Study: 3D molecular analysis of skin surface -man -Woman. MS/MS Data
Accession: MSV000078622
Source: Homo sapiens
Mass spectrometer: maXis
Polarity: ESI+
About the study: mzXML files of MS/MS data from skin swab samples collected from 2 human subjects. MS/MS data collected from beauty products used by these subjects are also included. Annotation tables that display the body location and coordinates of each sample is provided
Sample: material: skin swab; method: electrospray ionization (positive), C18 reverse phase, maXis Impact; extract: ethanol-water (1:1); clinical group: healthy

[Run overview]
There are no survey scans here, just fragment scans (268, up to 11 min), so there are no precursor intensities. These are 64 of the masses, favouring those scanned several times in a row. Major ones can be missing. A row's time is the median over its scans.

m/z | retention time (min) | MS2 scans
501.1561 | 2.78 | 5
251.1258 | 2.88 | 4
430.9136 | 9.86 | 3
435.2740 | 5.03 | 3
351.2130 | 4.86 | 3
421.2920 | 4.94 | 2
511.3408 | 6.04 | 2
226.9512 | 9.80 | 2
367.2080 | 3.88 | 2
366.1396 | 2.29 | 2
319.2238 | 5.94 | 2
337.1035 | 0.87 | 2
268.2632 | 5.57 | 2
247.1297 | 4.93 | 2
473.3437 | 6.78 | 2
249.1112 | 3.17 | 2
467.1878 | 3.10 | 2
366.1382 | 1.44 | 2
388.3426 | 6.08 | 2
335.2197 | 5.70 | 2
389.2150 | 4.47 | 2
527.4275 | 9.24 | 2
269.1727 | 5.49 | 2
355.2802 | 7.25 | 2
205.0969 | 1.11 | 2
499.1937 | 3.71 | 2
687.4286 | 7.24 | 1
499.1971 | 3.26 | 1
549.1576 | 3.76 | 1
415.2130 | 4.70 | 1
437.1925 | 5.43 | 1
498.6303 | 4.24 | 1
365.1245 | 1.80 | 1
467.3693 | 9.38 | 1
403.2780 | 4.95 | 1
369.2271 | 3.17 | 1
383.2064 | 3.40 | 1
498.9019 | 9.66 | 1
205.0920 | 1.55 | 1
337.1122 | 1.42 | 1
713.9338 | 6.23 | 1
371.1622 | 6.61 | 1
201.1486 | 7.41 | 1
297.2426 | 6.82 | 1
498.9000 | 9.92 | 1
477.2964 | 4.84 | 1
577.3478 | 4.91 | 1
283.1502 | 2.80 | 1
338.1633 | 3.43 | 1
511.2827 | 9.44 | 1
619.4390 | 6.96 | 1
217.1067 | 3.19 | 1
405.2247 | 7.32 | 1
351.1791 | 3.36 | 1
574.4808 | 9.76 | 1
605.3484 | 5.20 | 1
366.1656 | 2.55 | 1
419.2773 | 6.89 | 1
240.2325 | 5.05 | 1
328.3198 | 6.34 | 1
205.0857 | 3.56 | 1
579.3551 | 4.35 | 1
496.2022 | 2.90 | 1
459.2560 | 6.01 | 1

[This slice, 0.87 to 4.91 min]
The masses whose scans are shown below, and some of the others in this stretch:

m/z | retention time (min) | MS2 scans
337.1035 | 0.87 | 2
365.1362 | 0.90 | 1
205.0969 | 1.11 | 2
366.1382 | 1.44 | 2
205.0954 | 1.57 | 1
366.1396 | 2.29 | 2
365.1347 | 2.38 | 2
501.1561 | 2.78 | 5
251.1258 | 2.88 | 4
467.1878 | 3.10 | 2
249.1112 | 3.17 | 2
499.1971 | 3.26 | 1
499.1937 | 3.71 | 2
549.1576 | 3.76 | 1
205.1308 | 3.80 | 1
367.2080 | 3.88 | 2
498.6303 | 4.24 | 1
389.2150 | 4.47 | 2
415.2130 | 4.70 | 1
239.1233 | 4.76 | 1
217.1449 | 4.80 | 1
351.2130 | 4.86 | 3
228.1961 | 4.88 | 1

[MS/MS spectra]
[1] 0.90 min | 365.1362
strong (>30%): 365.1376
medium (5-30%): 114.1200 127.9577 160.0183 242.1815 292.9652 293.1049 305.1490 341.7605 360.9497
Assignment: Composition C20H22NaO5+; not identified further. Another ion of the same compound would help confirm this.

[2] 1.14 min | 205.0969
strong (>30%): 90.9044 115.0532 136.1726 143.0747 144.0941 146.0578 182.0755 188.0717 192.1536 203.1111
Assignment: Tentative composition C11H13N2O2+. Much of the strong signal is not assigned to this ion.

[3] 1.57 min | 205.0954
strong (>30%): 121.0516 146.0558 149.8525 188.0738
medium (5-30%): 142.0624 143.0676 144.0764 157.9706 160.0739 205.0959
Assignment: Composition C11H13N2O2+; not identified further. Much of the strong signal is not assigned to this ion.

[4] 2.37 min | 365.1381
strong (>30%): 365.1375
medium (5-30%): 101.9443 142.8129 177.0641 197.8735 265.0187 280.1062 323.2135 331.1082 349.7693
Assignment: Tentative composition C20H22NaO5+. Another ion of the same compound would help confirm this.

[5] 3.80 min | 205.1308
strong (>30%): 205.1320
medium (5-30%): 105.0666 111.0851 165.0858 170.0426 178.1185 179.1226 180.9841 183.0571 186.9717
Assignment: Composition C10H18N2NaO+; not identified further. Another ion of the same compound would help confirm this.

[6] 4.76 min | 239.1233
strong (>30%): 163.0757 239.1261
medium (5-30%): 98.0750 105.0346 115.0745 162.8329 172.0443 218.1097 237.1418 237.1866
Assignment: Tentative composition C11H20NaO4+. Another ion of the same compound would help confirm this.

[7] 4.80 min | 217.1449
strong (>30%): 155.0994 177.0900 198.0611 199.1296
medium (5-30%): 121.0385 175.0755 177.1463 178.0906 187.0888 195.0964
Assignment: Tentative composition C11H21O4+. This scan alone may not settle the call. Much of the strong signal is not assigned to this ion.

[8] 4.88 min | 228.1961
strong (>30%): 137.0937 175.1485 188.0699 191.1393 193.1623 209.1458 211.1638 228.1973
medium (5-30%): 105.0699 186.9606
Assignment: Tentative composition C13H26NO2+. Much of the strong signal is not assigned to this ion.

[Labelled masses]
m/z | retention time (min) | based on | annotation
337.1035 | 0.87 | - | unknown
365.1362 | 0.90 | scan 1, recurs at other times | probably C20H22NaO5+ (perhaps background, or a peak's tail)
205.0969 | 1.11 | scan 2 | tentatively C11H13N2O2+ (the spectrum may be mixed)
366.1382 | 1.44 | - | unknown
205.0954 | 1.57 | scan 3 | probably C11H13N2O2+ (the spectrum may be mixed)
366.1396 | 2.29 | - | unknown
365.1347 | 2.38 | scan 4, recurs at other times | tentatively C20H22NaO5+ (perhaps background, or a peak's tail)
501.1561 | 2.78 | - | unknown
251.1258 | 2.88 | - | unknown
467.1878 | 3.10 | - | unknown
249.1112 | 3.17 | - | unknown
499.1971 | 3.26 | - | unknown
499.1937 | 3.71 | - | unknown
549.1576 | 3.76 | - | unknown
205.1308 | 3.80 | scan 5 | probably C10H18N2NaO+
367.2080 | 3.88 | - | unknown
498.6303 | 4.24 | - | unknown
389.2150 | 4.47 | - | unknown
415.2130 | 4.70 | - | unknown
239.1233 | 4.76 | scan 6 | tentatively C11H20NaO4+
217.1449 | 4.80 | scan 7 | tentatively C11H21O4+ (the spectrum may be mixed)
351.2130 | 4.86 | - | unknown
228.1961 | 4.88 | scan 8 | tentatively C13H26NO2+ (the spectrum may be mixed)